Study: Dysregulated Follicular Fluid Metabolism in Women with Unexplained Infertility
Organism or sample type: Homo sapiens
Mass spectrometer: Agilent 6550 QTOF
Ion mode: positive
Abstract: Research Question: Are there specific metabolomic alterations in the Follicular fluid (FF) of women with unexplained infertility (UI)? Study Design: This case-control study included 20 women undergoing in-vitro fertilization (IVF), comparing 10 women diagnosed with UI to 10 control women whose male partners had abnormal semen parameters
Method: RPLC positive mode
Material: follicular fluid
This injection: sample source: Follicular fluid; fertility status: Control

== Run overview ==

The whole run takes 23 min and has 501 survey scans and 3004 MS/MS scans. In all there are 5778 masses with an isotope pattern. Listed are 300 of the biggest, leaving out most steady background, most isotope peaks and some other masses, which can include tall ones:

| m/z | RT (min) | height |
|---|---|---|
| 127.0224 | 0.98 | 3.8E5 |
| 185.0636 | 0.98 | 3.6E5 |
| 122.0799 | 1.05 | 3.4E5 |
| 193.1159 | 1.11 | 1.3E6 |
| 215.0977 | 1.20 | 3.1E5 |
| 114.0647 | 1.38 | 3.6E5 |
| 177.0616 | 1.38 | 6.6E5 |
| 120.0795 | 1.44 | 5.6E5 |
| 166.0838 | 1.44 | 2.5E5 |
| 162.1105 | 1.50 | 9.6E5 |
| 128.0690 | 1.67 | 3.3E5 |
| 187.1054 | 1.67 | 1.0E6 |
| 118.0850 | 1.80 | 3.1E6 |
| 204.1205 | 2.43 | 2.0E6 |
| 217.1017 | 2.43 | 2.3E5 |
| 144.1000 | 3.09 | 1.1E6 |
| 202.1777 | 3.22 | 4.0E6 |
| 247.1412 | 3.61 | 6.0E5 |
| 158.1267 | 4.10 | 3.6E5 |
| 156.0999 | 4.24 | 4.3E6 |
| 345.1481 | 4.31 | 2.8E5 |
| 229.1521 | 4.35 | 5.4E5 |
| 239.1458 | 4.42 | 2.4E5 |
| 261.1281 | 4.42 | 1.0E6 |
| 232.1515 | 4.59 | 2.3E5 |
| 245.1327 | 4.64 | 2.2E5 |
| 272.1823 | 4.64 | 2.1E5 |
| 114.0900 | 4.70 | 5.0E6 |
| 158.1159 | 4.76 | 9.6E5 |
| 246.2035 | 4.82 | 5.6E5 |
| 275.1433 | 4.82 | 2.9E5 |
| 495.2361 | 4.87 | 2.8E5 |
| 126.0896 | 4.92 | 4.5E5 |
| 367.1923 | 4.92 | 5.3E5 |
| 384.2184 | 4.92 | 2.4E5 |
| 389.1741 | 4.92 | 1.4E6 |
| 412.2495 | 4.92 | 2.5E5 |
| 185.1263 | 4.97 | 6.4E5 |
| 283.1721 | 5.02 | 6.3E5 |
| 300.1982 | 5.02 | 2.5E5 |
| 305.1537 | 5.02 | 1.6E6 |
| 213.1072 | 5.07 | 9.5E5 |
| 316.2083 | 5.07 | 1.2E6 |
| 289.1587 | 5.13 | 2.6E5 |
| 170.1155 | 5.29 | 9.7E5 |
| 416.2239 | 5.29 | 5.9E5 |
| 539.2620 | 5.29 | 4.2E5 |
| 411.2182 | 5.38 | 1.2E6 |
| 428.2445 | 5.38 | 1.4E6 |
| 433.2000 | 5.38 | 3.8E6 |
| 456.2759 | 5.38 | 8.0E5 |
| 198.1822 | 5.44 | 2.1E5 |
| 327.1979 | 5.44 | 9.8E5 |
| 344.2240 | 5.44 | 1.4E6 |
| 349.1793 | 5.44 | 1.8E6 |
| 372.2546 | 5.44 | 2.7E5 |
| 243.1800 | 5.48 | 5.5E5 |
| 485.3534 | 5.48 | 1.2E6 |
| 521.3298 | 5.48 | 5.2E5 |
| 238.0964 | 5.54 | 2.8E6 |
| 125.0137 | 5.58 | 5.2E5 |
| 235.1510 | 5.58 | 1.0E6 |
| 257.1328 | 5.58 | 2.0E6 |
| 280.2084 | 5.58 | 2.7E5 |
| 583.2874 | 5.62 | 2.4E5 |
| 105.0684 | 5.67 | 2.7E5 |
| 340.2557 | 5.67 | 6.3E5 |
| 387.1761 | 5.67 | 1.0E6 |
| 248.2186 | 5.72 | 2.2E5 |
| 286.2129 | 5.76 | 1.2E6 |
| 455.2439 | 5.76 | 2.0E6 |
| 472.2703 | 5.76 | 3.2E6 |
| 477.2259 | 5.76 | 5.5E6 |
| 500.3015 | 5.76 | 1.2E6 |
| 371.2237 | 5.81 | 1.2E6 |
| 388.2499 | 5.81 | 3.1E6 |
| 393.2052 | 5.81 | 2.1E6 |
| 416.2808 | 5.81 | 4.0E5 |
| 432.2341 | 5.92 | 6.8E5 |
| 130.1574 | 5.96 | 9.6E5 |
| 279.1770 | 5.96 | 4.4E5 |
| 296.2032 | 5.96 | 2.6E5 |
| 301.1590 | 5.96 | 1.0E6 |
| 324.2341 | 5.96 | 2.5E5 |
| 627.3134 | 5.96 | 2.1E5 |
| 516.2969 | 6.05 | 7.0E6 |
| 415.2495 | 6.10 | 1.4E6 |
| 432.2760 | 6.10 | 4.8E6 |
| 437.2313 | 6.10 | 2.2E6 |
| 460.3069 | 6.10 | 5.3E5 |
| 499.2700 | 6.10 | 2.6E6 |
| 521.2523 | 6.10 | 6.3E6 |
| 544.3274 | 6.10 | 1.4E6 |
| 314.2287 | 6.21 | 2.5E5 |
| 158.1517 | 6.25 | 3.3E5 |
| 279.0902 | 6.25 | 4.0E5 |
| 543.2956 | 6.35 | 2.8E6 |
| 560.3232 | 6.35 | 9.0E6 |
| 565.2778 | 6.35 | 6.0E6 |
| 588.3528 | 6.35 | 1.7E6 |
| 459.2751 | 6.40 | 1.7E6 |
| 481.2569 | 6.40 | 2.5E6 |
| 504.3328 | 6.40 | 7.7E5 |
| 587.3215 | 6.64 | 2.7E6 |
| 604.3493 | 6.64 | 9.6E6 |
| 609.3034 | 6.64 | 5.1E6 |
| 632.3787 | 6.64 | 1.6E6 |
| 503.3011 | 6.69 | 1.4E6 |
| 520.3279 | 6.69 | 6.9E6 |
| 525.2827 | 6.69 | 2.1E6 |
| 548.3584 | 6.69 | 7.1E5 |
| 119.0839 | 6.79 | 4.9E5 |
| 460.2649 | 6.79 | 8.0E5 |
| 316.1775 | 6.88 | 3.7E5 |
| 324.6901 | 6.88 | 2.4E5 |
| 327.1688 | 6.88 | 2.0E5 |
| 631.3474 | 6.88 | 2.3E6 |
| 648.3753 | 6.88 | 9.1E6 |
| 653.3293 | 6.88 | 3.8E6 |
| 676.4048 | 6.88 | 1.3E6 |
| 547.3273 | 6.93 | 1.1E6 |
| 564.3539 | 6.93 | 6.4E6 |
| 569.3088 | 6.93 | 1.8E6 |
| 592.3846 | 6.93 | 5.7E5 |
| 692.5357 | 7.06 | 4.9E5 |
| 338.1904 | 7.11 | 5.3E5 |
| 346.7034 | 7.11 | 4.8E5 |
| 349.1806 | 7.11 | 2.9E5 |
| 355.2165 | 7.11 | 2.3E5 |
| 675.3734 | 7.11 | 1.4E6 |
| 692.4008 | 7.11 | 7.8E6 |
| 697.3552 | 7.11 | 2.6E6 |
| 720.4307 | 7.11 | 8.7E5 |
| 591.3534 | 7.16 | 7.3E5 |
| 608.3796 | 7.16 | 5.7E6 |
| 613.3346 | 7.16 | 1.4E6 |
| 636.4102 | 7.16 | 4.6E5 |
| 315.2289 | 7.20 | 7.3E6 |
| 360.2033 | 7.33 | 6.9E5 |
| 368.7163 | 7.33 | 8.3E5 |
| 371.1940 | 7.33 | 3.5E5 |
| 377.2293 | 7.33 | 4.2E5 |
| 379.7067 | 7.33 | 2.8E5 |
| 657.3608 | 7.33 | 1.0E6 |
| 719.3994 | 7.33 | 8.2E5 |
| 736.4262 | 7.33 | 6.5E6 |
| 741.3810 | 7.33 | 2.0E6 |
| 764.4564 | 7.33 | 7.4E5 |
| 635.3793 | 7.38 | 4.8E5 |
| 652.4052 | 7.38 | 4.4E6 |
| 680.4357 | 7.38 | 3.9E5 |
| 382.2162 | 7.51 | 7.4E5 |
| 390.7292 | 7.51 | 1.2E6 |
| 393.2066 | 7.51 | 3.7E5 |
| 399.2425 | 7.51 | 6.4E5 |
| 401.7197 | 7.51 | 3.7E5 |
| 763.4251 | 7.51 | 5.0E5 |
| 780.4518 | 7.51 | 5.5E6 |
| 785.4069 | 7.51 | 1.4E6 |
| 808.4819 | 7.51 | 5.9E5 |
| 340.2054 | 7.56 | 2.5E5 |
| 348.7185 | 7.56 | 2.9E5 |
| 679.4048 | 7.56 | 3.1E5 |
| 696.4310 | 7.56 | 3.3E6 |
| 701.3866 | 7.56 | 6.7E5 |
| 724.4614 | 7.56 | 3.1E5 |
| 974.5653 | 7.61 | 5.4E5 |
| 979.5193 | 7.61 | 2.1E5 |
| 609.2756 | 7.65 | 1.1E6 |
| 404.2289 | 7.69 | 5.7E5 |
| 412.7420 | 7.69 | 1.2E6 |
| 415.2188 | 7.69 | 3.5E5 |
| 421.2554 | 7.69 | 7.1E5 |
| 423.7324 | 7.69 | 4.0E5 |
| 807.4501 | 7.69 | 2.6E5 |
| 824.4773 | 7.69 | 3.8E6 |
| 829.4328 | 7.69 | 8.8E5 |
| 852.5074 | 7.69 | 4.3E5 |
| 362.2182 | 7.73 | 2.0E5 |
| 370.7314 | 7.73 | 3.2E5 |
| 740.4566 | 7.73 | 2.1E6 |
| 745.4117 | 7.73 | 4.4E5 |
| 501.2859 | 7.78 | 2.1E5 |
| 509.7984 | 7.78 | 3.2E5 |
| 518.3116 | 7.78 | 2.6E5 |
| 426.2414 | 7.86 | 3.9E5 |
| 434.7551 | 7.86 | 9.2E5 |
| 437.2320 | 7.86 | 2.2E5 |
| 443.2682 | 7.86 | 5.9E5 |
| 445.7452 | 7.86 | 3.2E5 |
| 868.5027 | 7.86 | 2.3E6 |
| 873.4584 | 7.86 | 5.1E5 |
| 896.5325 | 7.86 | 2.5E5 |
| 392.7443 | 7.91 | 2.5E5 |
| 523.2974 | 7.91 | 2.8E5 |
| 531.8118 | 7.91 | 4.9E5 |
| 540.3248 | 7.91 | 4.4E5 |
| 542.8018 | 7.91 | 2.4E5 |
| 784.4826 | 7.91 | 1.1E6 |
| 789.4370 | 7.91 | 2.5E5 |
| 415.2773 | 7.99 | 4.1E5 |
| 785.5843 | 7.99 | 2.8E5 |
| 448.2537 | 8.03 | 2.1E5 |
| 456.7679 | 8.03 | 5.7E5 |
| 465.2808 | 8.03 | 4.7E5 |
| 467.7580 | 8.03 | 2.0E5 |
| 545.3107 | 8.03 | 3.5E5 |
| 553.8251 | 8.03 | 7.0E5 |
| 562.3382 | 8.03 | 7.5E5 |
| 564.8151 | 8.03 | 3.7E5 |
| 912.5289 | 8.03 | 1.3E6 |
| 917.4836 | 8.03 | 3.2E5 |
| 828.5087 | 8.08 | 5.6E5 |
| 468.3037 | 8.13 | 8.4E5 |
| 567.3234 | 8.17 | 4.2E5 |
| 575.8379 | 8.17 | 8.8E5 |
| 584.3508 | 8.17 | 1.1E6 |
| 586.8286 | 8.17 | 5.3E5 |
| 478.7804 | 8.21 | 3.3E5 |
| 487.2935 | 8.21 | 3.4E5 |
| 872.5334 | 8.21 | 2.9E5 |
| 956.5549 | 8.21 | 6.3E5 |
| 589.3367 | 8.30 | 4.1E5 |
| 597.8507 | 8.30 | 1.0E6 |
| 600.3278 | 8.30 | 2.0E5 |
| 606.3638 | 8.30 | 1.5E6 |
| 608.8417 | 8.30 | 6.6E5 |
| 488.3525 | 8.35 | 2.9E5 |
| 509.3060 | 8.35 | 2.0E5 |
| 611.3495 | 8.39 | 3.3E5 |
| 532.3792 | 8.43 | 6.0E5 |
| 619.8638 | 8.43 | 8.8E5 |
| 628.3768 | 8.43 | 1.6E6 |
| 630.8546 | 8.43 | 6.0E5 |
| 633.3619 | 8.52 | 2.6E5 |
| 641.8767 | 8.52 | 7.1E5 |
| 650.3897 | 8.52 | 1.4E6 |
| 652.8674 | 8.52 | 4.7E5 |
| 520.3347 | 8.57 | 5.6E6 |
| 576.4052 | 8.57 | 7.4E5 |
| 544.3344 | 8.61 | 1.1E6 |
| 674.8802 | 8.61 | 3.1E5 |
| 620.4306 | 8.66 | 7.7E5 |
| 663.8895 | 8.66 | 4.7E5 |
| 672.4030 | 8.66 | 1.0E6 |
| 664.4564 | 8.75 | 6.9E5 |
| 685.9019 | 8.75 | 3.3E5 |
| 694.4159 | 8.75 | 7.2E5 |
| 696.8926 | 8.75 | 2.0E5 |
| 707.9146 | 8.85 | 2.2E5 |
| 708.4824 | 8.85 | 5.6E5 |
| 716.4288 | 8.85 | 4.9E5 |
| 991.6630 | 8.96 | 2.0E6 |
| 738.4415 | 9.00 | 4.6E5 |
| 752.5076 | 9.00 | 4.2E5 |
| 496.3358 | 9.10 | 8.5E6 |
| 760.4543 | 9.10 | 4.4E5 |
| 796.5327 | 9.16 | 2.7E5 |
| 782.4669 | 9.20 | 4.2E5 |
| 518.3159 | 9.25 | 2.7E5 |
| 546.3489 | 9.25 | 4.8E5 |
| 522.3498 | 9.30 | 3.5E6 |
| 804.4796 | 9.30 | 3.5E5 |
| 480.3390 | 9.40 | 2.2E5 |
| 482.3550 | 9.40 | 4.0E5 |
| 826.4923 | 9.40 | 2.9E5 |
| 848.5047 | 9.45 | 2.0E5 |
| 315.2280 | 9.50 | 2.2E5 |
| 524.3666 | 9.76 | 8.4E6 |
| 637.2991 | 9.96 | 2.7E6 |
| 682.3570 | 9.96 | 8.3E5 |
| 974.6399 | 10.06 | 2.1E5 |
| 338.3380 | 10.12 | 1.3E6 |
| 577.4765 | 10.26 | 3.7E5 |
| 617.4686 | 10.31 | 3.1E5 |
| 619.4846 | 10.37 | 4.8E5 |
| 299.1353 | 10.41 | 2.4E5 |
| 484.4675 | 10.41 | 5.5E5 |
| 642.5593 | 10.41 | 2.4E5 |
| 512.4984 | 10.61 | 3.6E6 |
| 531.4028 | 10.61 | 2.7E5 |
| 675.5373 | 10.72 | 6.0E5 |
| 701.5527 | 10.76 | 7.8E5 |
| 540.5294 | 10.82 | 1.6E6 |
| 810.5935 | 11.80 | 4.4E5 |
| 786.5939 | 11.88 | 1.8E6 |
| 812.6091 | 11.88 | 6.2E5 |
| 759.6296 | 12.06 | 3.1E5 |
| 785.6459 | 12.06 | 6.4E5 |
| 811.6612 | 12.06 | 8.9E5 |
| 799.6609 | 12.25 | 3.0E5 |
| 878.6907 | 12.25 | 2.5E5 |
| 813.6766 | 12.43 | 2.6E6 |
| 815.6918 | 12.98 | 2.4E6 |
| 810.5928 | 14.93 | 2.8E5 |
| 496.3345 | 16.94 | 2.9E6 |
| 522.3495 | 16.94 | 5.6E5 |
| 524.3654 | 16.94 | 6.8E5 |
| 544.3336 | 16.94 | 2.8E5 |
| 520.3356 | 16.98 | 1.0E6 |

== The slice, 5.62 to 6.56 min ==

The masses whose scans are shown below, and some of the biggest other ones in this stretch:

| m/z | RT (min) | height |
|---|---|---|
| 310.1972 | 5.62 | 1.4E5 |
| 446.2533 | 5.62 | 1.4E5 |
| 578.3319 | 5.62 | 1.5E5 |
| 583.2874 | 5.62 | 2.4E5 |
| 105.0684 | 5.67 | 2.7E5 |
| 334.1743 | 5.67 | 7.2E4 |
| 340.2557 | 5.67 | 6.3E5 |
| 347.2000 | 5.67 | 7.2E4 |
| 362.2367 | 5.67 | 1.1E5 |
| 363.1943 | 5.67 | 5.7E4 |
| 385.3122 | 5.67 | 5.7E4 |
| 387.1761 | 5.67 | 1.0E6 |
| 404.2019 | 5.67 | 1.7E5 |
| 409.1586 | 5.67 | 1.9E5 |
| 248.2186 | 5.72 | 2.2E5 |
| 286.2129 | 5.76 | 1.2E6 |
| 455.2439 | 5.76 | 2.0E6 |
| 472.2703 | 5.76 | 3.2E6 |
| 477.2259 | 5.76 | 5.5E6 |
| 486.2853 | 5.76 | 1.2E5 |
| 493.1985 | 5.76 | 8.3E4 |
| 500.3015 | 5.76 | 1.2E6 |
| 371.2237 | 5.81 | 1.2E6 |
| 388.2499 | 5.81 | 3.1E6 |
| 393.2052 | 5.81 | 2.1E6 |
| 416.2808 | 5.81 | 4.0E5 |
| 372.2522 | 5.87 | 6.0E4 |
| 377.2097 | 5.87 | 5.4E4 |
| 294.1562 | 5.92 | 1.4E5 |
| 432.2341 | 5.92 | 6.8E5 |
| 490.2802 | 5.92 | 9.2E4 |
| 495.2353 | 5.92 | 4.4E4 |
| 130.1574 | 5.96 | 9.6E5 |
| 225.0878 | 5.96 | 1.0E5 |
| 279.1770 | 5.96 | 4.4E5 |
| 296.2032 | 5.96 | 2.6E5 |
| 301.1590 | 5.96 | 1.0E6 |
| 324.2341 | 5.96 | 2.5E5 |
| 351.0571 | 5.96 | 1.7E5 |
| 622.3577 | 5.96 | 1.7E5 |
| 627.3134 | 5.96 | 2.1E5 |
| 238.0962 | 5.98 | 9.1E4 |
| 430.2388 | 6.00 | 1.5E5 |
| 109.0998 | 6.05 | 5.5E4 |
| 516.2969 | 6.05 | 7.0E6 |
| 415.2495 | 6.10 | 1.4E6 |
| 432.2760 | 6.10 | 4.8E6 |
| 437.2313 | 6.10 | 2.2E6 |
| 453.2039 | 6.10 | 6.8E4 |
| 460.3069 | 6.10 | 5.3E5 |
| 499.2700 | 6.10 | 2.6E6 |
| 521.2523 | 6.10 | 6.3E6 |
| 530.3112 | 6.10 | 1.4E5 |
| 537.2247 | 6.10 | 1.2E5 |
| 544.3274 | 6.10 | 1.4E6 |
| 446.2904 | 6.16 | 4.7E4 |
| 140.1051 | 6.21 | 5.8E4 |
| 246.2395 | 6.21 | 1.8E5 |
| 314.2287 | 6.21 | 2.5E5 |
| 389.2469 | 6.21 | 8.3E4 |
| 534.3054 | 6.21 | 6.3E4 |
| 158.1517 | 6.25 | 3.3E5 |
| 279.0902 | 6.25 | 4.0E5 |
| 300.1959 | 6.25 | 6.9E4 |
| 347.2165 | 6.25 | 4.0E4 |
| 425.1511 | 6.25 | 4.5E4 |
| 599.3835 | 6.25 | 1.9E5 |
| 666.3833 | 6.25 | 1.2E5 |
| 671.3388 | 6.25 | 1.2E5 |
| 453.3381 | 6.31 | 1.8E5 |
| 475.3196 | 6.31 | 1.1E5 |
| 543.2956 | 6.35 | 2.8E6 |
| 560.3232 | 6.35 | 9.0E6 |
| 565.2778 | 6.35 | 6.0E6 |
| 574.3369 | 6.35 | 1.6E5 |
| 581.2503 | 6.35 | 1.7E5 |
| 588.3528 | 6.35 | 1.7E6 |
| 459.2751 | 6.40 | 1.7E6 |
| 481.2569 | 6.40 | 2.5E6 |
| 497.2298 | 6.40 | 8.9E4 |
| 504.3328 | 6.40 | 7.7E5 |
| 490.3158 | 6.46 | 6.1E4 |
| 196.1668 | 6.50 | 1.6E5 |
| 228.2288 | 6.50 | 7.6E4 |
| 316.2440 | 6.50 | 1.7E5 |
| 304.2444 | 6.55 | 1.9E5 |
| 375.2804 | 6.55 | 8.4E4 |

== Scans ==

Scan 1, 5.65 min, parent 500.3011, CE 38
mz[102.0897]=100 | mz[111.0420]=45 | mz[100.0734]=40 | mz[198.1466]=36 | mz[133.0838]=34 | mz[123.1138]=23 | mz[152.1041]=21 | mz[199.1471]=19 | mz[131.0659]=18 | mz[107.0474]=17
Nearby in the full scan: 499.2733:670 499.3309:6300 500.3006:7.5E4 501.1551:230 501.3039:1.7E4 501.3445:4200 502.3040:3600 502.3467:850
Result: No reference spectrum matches. No formula scored well.

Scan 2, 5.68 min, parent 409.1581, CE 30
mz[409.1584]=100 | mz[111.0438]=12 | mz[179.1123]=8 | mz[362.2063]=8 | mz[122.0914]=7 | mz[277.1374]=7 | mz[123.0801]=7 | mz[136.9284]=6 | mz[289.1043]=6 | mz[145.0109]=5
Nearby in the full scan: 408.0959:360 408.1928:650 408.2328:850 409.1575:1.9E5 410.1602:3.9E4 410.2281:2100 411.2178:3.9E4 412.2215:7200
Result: The ion is C22H26NaO6+. Another ion of the same compound would help confirm this.

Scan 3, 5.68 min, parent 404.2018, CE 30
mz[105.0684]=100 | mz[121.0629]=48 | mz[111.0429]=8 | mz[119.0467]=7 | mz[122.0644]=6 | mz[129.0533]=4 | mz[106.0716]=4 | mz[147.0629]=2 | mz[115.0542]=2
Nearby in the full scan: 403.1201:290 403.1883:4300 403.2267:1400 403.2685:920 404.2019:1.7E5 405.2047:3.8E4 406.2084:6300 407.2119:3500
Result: Elutes with scan 2, and together they fit one molecule, C22H26O6, as [M+Na]+ there and [M+NH4]+ here. That would make the ion C22H30NO6+.
Peak formulas, by exact mass:
- 129.0533 C6H9O3+
- 121.0629 C8H9O+
- 111.0429 C6H7O2+
- 105.0684 C8H9+
Chance of each structure for C22H26O6 [M+NH4]+:
- Cc1ccc(C2OC3COC(c4ccc(C)cc4)OC3C(C(O)CO)O2)cc1, p=0.47
- Cc1ccc(C2OCC(C(O)C(O)C3COC(c4ccc(C)cc4)O3)O2)cc1, p=0.09
- Cc1ccccc1C1OC2COC(c3ccccc3C)OC2C(C(O)CO)O1, p=0.04
- Cc1ccc(C2OCC(C3OC(c4ccc(C)cc4)OC3C(O)CO)O2)cc1, p=0.03
- something else, p=0.37

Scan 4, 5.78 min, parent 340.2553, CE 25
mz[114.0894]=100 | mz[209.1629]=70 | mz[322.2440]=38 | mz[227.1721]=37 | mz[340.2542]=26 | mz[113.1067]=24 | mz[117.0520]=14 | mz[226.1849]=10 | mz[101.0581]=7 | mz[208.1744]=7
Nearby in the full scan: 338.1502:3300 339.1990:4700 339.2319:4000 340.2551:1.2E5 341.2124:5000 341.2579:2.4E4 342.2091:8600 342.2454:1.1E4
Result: Tentative composition C18H34N3O3+. A better scan would help confirm this.

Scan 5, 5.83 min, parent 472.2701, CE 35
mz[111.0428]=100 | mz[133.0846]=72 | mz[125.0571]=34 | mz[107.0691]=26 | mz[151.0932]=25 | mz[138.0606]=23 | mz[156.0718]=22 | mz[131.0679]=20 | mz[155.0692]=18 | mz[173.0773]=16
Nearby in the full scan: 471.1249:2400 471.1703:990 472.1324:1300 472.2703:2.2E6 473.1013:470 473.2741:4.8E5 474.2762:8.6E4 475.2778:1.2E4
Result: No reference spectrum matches. No formula scored well. Low-mass fragments fit 155.0692 C8H11O3+, 107.0691 C4H11O3+.

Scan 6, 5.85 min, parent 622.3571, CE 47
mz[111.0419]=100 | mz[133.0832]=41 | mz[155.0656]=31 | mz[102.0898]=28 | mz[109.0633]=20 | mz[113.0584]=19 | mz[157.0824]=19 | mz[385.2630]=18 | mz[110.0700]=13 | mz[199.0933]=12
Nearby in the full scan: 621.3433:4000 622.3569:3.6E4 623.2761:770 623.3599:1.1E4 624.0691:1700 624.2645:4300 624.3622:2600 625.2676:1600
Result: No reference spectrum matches. No formula scored well. Low-mass fragments fit 110.0700 C5H8N3+.

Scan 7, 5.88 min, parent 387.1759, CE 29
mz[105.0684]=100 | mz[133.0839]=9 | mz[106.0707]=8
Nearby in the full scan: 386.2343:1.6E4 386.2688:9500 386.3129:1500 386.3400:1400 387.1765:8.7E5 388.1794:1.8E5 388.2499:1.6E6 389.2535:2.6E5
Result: Elutes with scan 3, and together they fit one molecule, C22H26O6, as [M+NH4]+ there and [M+H]+ here. Tentatively Cc1ccc(C2OC3COC(c4ccc(C)cc4)OC3C(C(O)CO)O2)cc1 (C22H26O6, [M+H]+). Estimated probability 0.59.
Peak formulas, by exact mass:
- 105.0684 C8H9+
Chance of each structure for C22H26O6 [M+H]+:
- Cc1ccc(C2OC3COC(c4ccc(C)cc4)OC3C(C(O)CO)O2)cc1, p=0.59
- something else, p=0.41

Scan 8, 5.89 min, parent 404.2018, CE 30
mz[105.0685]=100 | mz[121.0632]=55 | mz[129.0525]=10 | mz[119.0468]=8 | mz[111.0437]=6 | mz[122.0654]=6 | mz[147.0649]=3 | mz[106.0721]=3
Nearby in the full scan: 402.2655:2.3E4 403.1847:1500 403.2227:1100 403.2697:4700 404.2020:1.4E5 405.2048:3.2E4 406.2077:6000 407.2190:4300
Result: Comes out with scan 7, and together they fit one molecule, C22H26O6, as [M+H]+ there and [M+NH4]+ here. So this ion is probably C22H30NO6+.
Peak formulas, by exact mass:
- 121.0632 C8H9O+
- 111.0437 C6H7O2+
- 105.0685 C8H9+
Chance of each structure for C22H26O6 [M+NH4]+:
- Cc1ccc(C2OC3COC(c4ccc(C)cc4)OC3C(C(O)CO)O2)cc1, p=0.47
- Cc1ccc(C2OCC(C(O)C(O)C3COC(c4ccc(C)cc4)O3)O2)cc1, p=0.09
- Cc1ccccc1C1OC2COC(c3ccccc3C)OC2C(C(O)CO)O1, p=0.04
- Cc1ccc(C2OCC(C3OC(c4ccc(C)cc4)OC3C(O)CO)O2)cc1, p=0.03
- something else, p=0.37

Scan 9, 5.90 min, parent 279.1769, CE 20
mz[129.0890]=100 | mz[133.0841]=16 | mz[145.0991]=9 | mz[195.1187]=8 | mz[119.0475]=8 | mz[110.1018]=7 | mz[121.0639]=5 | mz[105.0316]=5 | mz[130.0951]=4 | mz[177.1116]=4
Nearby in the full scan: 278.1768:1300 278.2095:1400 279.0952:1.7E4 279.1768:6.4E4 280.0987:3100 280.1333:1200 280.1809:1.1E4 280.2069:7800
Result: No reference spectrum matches. Tentative formulas, best first: C13H27O6+, score 0.17. Low-mass fragments fit 145.0991 C11H13+.

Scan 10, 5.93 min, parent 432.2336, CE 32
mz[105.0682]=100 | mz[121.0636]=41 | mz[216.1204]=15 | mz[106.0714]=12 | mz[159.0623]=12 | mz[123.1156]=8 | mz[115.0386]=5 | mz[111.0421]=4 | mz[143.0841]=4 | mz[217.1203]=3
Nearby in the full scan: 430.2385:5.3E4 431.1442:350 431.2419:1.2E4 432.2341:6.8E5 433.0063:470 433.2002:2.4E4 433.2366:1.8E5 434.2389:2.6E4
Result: Ion C24H34NO6+, likely [M+NH4]+ of C24H30O6; structure open. Estimated probability 0.94.
Peak formulas, by exact mass:
- 216.1204 C10H18NO4+
- 123.1156 C9H15+
- 121.0636 C8H9O+
- 115.0386 C5H7O3+
- 105.0682 C8H9+

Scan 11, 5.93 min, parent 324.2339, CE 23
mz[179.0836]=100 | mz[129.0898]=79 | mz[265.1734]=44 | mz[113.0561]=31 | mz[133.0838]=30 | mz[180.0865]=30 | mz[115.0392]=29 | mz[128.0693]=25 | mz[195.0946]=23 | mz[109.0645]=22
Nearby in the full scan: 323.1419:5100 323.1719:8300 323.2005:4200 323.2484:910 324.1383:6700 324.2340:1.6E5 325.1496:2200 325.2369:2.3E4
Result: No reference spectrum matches. No formula scored well. Low-mass fragments fit 109.0645 C7H9O+.

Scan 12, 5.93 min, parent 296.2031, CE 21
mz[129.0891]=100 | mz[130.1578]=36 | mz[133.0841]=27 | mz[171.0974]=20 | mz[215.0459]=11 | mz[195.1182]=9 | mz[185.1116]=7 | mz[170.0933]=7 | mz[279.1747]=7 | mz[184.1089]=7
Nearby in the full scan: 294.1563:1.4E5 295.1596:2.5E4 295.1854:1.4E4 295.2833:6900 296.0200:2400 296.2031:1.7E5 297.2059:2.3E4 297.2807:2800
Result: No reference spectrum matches. Tentative formulas, best first: C13H30NO6+, score 0.22. Low-mass fragments fit 130.1578 C8H20N+.

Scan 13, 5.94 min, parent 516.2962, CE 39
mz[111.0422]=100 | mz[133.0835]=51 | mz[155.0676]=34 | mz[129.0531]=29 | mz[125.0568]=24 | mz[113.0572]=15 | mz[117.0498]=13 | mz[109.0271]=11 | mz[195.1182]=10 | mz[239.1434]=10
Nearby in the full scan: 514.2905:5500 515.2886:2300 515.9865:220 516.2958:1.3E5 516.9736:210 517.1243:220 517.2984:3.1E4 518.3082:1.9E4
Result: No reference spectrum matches. No formula scored well.

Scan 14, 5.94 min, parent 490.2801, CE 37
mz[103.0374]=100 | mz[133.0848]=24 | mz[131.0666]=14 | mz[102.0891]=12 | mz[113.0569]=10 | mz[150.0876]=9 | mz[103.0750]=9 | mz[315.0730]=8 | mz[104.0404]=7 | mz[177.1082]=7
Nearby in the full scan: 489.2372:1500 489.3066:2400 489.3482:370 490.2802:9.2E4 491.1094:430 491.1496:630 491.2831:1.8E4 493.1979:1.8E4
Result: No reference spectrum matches. No formula scored well. Low-mass fragments fit 103.0750 C5H11O2+, 103.0374 C4H7O3+.

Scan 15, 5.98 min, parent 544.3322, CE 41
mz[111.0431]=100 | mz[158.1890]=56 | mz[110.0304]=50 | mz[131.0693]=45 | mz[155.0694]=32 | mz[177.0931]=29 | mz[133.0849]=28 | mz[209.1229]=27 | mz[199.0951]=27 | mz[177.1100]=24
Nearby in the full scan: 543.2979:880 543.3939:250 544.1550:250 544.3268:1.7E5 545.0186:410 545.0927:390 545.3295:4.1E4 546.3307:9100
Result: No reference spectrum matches. No formula scored well. Low-mass fragments fit 158.1890 C10H24N+, 155.0694 C8H11O3+, 131.0693 C6H11O3+.

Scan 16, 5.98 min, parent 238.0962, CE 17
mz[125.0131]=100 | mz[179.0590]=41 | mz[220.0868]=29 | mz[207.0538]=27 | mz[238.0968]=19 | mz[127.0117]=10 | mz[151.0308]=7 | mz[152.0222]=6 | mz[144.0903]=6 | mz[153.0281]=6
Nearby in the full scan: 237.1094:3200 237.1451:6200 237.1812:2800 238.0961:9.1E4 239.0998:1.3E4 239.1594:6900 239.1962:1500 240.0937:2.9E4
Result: The ion is C13H17ClNO+. A better scan would help confirm this. Much of the strong signal is not assigned to this ion.

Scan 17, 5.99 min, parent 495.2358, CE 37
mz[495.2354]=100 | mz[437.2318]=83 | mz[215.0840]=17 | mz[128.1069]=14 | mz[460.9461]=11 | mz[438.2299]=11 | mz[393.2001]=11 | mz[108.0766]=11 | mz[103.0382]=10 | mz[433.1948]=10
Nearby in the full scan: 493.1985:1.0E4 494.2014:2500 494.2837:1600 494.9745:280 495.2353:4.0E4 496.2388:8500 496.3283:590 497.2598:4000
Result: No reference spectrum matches. No formula scored well. Low-mass fragments fit 103.0382 C4H7O3+.

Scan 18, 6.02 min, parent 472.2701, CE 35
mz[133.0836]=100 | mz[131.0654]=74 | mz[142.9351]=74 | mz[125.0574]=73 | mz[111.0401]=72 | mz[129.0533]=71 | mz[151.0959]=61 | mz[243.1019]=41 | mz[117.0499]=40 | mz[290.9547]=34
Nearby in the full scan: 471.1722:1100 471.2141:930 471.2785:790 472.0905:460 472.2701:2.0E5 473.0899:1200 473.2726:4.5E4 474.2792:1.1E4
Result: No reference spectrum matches. No formula scored well.

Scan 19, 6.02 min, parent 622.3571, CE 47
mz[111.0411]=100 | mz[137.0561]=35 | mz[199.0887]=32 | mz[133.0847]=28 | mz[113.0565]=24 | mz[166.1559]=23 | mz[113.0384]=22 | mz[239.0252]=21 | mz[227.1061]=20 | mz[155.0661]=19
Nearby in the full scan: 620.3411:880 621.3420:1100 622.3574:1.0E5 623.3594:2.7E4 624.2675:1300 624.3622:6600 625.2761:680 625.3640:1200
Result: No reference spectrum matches. No formula scored well. Low-mass fragments fit 113.0384 C9H5+.

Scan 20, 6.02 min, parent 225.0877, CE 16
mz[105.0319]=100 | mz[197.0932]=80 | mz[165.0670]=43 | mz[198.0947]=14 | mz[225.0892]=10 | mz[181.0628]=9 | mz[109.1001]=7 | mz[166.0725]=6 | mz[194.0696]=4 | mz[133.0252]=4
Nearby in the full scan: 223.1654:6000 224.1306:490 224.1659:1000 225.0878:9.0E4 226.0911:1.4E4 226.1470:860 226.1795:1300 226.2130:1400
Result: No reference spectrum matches. Tentative formulas, best first: C8H18O5P+, score 0.31; C13H14NaO2+, score 0.13. Precursor loses CO to 197.0932, C2H4O2 to 165.0670.

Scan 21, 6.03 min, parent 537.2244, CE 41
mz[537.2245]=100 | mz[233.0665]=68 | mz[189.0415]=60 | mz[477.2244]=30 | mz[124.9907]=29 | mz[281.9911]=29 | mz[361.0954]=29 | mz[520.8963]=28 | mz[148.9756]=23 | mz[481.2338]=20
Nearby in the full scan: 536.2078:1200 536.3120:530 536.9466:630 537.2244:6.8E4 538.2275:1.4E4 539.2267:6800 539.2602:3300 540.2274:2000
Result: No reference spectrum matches. Tentative formulas, best first: C27H38KN4O3S+, score 0.52. The first would be C27H38N4O3S as [M+K]+. If C27H38KN4O3S+: assigned ions: 481.2338 C25H38KN4OS+, 361.0954 C16H22KN2O3S+, 233.0665 C10H14KN2O2+.

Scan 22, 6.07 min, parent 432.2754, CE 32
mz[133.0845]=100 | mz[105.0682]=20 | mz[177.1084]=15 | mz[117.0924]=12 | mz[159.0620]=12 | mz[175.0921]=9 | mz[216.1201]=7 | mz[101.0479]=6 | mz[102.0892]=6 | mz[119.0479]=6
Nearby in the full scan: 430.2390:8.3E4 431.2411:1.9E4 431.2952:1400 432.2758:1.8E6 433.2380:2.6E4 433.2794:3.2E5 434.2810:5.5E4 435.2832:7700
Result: Tentatively Nonaethylene glycol, OCCOCCOCCOCCOCCOCCOCCOCCOCCO (C18H38O10, [M+NH4]+). Another ion of the same compound would help confirm this. Estimated probability 0.60.
Peak formulas, by exact mass:
- 216.1201 C10H18NO4+
- 133.0845 C6H13O3+
- 119.0479 C8H7O+
- 105.0682 C8H9+

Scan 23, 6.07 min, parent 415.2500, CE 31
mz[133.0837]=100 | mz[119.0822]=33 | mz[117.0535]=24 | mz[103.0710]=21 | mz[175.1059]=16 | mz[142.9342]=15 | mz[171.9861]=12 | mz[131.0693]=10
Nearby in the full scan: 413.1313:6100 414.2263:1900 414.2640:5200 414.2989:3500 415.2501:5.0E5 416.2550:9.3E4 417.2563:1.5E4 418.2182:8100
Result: Tentative composition C18H39O10+. Much of the strong signal is not assigned to this ion.

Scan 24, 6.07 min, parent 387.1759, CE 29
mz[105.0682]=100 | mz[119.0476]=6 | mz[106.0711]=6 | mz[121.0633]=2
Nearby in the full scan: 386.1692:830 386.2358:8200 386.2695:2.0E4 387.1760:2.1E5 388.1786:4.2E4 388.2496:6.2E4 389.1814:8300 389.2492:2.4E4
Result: This mass peaks at the same time as that of scan 3, and the two masses fit one molecule, C22H26O6, as [M+NH4]+ there and [M+H]+ here. Tentatively Cc1ccc(C2OC3COC(c4ccc(C)cc4)OC3C(C(O)CO)O2)cc1 (C22H26O6, [M+H]+). Estimated probability 0.51.
Peak formulas, by exact mass:
- 119.0476 C8H7O+
- 105.0682 C8H9+
Chance of each structure for C22H26O6 [M+H]+:
- Cc1ccc(C2OC3COC(c4ccc(C)cc4)OC3C(C(O)CO)O2)cc1, p=0.51
- Cc1ccc(C2OCC(C3OC(c4ccc(C)cc4)OC3C(O)CO)O2)cc1, p=0.05
- Cc1ccc(C2OCC(C(O)C(O)C3COC(c4ccc(C)cc4)O3)O2)cc1, p=0.04
- something else, p=0.40

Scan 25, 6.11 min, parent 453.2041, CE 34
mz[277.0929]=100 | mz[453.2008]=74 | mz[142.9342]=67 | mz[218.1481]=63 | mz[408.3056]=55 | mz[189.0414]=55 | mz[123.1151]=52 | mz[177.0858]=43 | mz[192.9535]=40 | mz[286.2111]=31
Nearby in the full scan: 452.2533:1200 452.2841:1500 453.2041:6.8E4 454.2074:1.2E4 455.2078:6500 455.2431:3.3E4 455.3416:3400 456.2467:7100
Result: Comes out with scan 22, and the two masses fit one molecule, C18H38O10, as [M+NH4]+ there and [M+K]+ here. From this scan alone: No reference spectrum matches. No formula scored well. Low-mass fragments fit 123.1151 C9H15+.

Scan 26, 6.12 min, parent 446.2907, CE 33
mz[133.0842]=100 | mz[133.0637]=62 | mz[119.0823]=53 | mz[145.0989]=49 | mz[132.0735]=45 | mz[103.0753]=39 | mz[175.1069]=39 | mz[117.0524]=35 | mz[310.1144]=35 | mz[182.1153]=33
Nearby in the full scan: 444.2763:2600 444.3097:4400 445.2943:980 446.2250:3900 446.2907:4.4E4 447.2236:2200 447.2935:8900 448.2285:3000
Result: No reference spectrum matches. No formula scored well. Low-mass fragments fit 103.0753 C5H11O2+.

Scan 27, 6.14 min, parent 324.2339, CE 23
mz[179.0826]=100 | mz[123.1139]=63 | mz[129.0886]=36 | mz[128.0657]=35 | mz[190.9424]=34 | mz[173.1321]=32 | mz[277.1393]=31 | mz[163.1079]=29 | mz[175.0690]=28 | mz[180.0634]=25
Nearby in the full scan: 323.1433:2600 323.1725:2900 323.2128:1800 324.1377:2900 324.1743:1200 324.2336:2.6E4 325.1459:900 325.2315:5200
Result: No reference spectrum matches. No formula scored well.

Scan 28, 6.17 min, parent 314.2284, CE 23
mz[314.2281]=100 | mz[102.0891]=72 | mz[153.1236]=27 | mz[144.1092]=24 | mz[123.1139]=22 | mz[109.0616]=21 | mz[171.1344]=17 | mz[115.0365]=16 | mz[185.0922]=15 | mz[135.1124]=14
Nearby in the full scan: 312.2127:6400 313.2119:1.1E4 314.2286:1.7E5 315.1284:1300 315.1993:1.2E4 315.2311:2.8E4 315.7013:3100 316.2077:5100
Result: The ion is C17H32NO4+. A better scan would help confirm this.

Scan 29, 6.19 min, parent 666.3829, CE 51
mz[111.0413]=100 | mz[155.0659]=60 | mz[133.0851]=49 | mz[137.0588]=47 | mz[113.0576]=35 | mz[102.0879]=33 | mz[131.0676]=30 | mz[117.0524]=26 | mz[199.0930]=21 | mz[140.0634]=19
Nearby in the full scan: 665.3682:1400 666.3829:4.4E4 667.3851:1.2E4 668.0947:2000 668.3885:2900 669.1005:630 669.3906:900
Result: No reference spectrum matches. No formula scored well. Low-mass fragments fit 133.0851 C6H13O3+. Often a marker: 133.0851 (polyethylene glycol unit); isomers are possible.

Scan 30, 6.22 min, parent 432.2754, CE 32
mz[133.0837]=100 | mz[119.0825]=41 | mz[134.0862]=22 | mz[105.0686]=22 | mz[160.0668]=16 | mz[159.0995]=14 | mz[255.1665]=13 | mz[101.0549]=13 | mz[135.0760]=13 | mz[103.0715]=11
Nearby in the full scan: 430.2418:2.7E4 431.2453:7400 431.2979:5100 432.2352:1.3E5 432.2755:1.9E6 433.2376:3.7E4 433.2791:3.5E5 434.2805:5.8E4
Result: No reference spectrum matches. No formula scored well. Low-mass fragments fit 105.0686 C8H9+.

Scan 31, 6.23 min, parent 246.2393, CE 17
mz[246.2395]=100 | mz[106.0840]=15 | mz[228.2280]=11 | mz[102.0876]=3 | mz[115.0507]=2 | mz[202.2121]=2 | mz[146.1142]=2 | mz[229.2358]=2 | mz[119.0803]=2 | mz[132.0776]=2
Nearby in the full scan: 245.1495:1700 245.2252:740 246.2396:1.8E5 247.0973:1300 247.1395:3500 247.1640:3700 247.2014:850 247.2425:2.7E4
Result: The ion is C14H32NO2+. A better scan would help confirm this.

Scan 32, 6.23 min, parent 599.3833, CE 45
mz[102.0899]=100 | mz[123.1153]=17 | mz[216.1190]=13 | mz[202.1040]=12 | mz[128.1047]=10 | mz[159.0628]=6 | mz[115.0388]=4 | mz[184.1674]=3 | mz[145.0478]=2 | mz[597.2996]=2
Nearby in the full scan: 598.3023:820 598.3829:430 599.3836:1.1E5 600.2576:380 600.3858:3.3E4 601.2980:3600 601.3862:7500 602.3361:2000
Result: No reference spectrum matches. Tentative formulas, best first: C26H55N4O11+, score 0.35. Low-mass fragments fit 123.1153 C9H15+.

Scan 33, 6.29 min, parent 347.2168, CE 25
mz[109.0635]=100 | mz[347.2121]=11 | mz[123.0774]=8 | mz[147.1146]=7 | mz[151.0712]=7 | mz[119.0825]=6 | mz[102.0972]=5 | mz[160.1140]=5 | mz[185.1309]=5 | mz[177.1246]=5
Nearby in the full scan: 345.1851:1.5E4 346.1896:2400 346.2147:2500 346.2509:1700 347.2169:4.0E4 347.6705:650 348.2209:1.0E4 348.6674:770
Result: Ion C21H31O4+, likely [M+H]+ of C21H30O4; structure open. Estimated probability 0.91. Likely class: Steroids and steroid derivatives. A better scan would help confirm this.
Peak formulas, by exact mass:
- 185.1309 C14H17+
- 109.0635 C7H9O+
Chance of each structure for C21H30O4 [M+H]+:
- 18-Hydroxy-11-deoxycorticosterone, CC12CCC(=O)C=C1CCC1C2CCC2(CO)C(C(=O)CO)CCC12, p=0.14
- CC12CCC(=O)C=C1CCC1C2CCC2(C)C(C(=O)C(O)O)CCC12, p=0.11
- Algestone, CC(=O)C1(O)C(O)CC2C3CC=C4CC(=O)CCC4(C)C3CCC21C, p=0.10
- 4-Pregnene-16alpha,21-diol-3,20-dione, CC12CCC(=O)C=C1CCC1C2CCC2(C)C1CC(O)C2C(=O)CO, p=0.07
- something else, p=0.58

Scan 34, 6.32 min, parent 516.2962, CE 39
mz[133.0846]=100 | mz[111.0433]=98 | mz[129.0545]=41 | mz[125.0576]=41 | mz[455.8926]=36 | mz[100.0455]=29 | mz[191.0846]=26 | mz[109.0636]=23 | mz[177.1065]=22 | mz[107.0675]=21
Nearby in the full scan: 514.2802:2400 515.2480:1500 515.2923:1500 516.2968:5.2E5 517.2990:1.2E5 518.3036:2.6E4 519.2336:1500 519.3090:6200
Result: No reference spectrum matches. No formula scored well. Low-mass fragments fit 129.0545 C6H9O3+, 111.0433 C6H7O2+.

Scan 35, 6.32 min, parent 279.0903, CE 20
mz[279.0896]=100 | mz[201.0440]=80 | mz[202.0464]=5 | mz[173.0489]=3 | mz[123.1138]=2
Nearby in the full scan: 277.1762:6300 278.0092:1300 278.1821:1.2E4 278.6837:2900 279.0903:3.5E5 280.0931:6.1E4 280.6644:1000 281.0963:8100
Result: Ion C18H16OP+, likely [M+H]+ of C18H15OP; structure open. Estimated probability 1.00. Likely class: Benzene and substituted derivatives.
Peak formulas, by exact mass:
- 279.0896 precursor
- 201.0440 C12H10OP+ (C6H6 lost)

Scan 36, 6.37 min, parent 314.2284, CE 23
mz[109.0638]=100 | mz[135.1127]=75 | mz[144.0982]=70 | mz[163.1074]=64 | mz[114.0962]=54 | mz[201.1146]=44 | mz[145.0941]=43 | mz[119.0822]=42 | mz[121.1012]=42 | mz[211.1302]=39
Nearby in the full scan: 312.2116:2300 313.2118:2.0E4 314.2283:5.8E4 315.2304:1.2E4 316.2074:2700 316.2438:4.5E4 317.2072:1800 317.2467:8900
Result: Tentative composition C17H32NO4+. A better scan would help confirm this. Much of the strong signal is not assigned to this ion.

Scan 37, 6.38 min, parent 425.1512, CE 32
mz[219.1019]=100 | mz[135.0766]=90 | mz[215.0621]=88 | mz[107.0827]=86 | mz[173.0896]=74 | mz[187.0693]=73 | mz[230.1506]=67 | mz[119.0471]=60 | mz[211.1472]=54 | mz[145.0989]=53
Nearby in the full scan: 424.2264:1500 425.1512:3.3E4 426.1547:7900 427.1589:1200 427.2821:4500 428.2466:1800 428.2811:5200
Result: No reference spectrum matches. No formula scored well.

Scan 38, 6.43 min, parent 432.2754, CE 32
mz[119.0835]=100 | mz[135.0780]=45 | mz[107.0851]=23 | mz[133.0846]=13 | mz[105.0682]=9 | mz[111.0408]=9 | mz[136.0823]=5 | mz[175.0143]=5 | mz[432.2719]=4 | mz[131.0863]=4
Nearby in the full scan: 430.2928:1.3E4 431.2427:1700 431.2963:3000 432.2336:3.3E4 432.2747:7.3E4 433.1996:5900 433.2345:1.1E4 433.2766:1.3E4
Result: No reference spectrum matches. No formula scored well. Low-mass fragments fit 107.0851 C8H11+, 105.0682 C8H9+.

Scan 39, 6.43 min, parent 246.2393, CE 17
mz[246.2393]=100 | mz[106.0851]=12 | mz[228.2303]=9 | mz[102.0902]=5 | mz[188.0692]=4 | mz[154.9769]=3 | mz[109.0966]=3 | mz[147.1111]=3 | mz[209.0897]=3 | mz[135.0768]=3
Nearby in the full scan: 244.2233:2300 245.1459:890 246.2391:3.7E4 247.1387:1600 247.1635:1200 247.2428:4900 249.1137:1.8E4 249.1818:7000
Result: The ion is C14H32NO2+. A better scan would help confirm this.

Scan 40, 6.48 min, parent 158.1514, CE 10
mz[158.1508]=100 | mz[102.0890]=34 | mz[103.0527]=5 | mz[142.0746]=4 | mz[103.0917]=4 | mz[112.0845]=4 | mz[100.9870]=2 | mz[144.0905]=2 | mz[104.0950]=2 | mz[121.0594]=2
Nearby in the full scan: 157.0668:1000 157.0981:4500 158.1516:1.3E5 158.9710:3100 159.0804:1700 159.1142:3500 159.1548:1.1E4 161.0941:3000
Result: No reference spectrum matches. No formula scored well. Precursor loses C4H8 to 102.0890.

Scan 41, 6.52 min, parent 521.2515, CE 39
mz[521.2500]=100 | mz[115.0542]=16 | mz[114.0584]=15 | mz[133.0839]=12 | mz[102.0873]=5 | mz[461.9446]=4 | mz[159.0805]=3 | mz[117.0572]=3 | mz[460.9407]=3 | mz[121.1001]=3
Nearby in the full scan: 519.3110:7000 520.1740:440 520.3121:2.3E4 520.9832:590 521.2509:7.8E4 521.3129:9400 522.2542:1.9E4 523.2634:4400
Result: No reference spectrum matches. No formula scored well. Low-mass fragments fit 121.1001 C9H13+, 115.0542 C9H7+.

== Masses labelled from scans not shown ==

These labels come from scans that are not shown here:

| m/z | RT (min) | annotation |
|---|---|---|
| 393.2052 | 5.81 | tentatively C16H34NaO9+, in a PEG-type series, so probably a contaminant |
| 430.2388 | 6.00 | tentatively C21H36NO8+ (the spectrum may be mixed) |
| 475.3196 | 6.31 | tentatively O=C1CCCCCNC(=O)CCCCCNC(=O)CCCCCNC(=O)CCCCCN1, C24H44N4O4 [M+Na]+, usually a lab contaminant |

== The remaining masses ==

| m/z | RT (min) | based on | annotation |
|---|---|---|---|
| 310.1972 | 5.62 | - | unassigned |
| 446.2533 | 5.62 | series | likely a PEG-type polymer or detergent, one of a series 44.026 Da apart in neutral mass |
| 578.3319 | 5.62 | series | likely a PEG-type polymer or detergent, one of a series 44.026 Da apart in neutral mass |
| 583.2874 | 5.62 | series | likely a PEG-type polymer or detergent, one of a series 44.026 Da apart in neutral mass |
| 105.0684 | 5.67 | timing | probably an in-source fragment of the molecule that gives 387.1761 (C22H26O6) |
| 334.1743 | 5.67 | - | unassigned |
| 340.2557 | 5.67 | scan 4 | tentatively C18H34N3O3+ |
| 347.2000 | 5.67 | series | likely a PEG-type polymer or detergent, one of a series 44.026 Da apart in neutral mass |
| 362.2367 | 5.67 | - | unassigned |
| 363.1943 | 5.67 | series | likely a PEG-type polymer or detergent, one of a series 44.026 Da apart in neutral mass |
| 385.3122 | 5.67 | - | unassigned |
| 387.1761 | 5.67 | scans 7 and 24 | tentatively Cc1ccc(C2OC3COC(c4ccc(C)cc4)OC3C(C(O)CO)O2)cc1, C22H26O6 [M+H]+ |
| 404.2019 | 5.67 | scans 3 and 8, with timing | probably [M+NH4]+ of the molecule that gives 387.1761 (C22H26O6) |
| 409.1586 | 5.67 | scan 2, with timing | probably [M+Na]+ of the molecule that gives 387.1761 (C22H26O6) |
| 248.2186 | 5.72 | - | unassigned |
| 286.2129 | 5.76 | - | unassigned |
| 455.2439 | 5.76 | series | likely a PEG-type polymer or detergent, one of a series 44.026 Da apart in neutral mass |
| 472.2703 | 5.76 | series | likely a PEG-type polymer or detergent, one of a series 44.026 Da apart in neutral mass |
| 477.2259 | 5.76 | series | likely a PEG-type polymer or detergent, one of a series 44.026 Da apart in neutral mass |
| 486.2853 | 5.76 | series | likely a PEG-type polymer or detergent, one of a series 44.026 Da apart in neutral mass |
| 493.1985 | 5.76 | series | likely a PEG-type polymer or detergent, one of a series 44.026 Da apart in neutral mass |
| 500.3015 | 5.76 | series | likely a PEG-type polymer or detergent, one of a series 44.026 Da apart in neutral mass |
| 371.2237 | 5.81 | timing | probably [M+H]+ of the molecule that gives 393.2052 (tentatively C16H34O9), in a PEG-type series, so probably a contaminant |
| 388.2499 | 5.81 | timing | probably [M+NH4]+ of the molecule that gives 393.2052 (tentatively C16H34O9), in a PEG-type series, so probably a contaminant |
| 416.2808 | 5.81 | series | likely a PEG-type polymer or detergent, one of a series 44.026 Da apart in neutral mass |
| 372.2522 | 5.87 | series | likely a PEG-type polymer or detergent, one of a series 44.026 Da apart in neutral mass |
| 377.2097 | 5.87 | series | likely a PEG-type polymer or detergent, one of a series 44.026 Da apart in neutral mass |
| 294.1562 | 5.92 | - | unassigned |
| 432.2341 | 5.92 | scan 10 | probably C24H30O6 [M+NH4]+ |
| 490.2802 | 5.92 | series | likely a PEG-type polymer or detergent, one of a series 44.026 Da apart in neutral mass |
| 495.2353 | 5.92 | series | likely a PEG-type polymer or detergent, one of a series 44.026 Da apart in neutral mass |
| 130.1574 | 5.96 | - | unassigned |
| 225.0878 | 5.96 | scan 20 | unassigned |
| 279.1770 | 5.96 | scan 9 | unassigned |
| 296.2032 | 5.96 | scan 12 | unassigned |
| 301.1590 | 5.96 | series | likely a PEG-type polymer or detergent, one of a series 44.026 Da apart in neutral mass |
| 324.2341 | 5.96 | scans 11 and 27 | unassigned |
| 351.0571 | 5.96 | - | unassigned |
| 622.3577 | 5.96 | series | likely a PEG-type polymer or detergent, one of a series 44.026 Da apart in neutral mass |
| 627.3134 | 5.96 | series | likely a PEG-type polymer or detergent, one of a series 44.026 Da apart in neutral mass |
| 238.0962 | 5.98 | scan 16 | probably C13H17ClNO+ (the spectrum may be mixed) |
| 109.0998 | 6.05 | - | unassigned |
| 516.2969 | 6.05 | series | likely a PEG-type polymer or detergent, one of a series 44.026 Da apart in neutral mass |
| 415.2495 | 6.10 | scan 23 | tentatively C18H39O10+ (the spectrum may be mixed), in a PEG-type series, so probably a contaminant |
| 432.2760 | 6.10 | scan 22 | tentatively Nonaethylene glycol, C18H38O10 [M+NH4]+, usually a lab contaminant |
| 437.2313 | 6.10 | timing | probably [M+Na]+ of the molecule that gives 432.2760 (tentatively Nonaethylene glycol), usually a lab contaminant |
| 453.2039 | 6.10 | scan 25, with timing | probably [M+K]+ of the molecule that gives 432.2760 (tentatively Nonaethylene glycol), usually a lab contaminant |
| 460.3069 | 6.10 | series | likely a PEG-type polymer or detergent, one of a series 44.026 Da apart in neutral mass |
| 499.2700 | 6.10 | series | likely a PEG-type polymer or detergent, one of a series 44.026 Da apart in neutral mass |
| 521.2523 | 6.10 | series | likely a PEG-type polymer or detergent, one of a series 44.026 Da apart in neutral mass |
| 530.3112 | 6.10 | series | likely a PEG-type polymer or detergent, one of a series 44.026 Da apart in neutral mass |
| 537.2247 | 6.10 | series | likely a PEG-type polymer or detergent, one of a series 44.026 Da apart in neutral mass |
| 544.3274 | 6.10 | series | likely a PEG-type polymer or detergent, one of a series 44.026 Da apart in neutral mass |
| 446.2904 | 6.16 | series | likely a PEG-type polymer or detergent, one of a series 44.026 Da apart in neutral mass |
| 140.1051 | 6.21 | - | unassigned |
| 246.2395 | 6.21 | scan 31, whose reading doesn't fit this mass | unassigned |
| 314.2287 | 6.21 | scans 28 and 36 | probably C17H32NO4+ |
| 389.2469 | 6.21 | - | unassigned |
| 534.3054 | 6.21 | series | likely a PEG-type polymer or detergent, one of a series 44.026 Da apart in neutral mass |
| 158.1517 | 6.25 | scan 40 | unassigned |
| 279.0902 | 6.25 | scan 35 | probably C18H15OP [M+H]+ |
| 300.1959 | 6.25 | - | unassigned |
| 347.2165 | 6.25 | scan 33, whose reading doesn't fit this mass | unassigned |
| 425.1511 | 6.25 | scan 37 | unassigned |
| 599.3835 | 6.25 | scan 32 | unassigned |
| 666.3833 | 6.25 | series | likely a PEG-type polymer or detergent, one of a series 44.026 Da apart in neutral mass |
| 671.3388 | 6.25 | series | likely a PEG-type polymer or detergent, one of a series 44.026 Da apart in neutral mass |
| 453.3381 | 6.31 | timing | probably [M+H]+ of the molecule that gives 475.3196 (tentatively O=C1CCCCCNC(=O)CCCCCNC(=O)CCCCCNC(=O)CCCCCN1), usually a lab contaminant |
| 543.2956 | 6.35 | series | likely a PEG-type polymer or detergent, one of a series 44.026 Da apart in neutral mass |
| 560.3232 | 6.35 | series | likely a PEG-type polymer or detergent, one of a series 44.026 Da apart in neutral mass |
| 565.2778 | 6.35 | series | likely a PEG-type polymer or detergent, one of a series 44.026 Da apart in neutral mass |
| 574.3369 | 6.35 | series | likely a PEG-type polymer or detergent, one of a series 44.026 Da apart in neutral mass |
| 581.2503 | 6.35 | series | likely a PEG-type polymer or detergent, one of a series 44.026 Da apart in neutral mass |
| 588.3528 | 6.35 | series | likely a PEG-type polymer or detergent, one of a series 44.026 Da apart in neutral mass |
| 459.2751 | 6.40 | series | likely a PEG-type polymer or detergent, one of a series 44.026 Da apart in neutral mass |
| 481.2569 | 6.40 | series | likely a PEG-type polymer or detergent, one of a series 44.026 Da apart in neutral mass |
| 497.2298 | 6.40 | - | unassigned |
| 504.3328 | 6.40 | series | likely a PEG-type polymer or detergent, one of a series 44.026 Da apart in neutral mass |
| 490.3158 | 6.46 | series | likely a PEG-type polymer or detergent, one of a series 44.026 Da apart in neutral mass |
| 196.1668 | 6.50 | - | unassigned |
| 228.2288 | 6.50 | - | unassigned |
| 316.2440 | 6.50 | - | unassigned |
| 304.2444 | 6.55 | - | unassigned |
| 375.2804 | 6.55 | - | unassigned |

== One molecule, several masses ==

- At 5.67 min, 4 masses probably come from one molecule, tentatively Cc1ccc(C2OC3COC(c4ccc(C)cc4)OC3C(C(O)CO)O2)cc1 (C22H26O6): 387.1761 [M+H]+, 409.1586 [M+Na]+, 404.2019 [M+NH4]+ and 105.0684 fragment.
- At 5.81 min, 3 masses probably come from one molecule, C16H34O9, in a PEG-type series, so probably a contaminant: 393.2052 [M+Na]+, 371.2237 [M+H]+ and 388.2499 [M+NH4]+.
- At 6.10 min, 3 masses probably come from one molecule, tentatively Nonaethylene glycol (C18H38O10), usually a lab contaminant: 432.2760 [M+NH4]+, 437.2313 [M+Na]+ and 453.2039 [M+K]+.
- At 6.31 min, 2 masses probably come from one molecule, tentatively O=C1CCCCCNC(=O)CCCCCNC(=O)CCCCCNC(=O)CCCCCN1 (C24H44N4O4), usually a lab contaminant: 475.3196 [M+Na]+ and 453.3381 [M+H]+.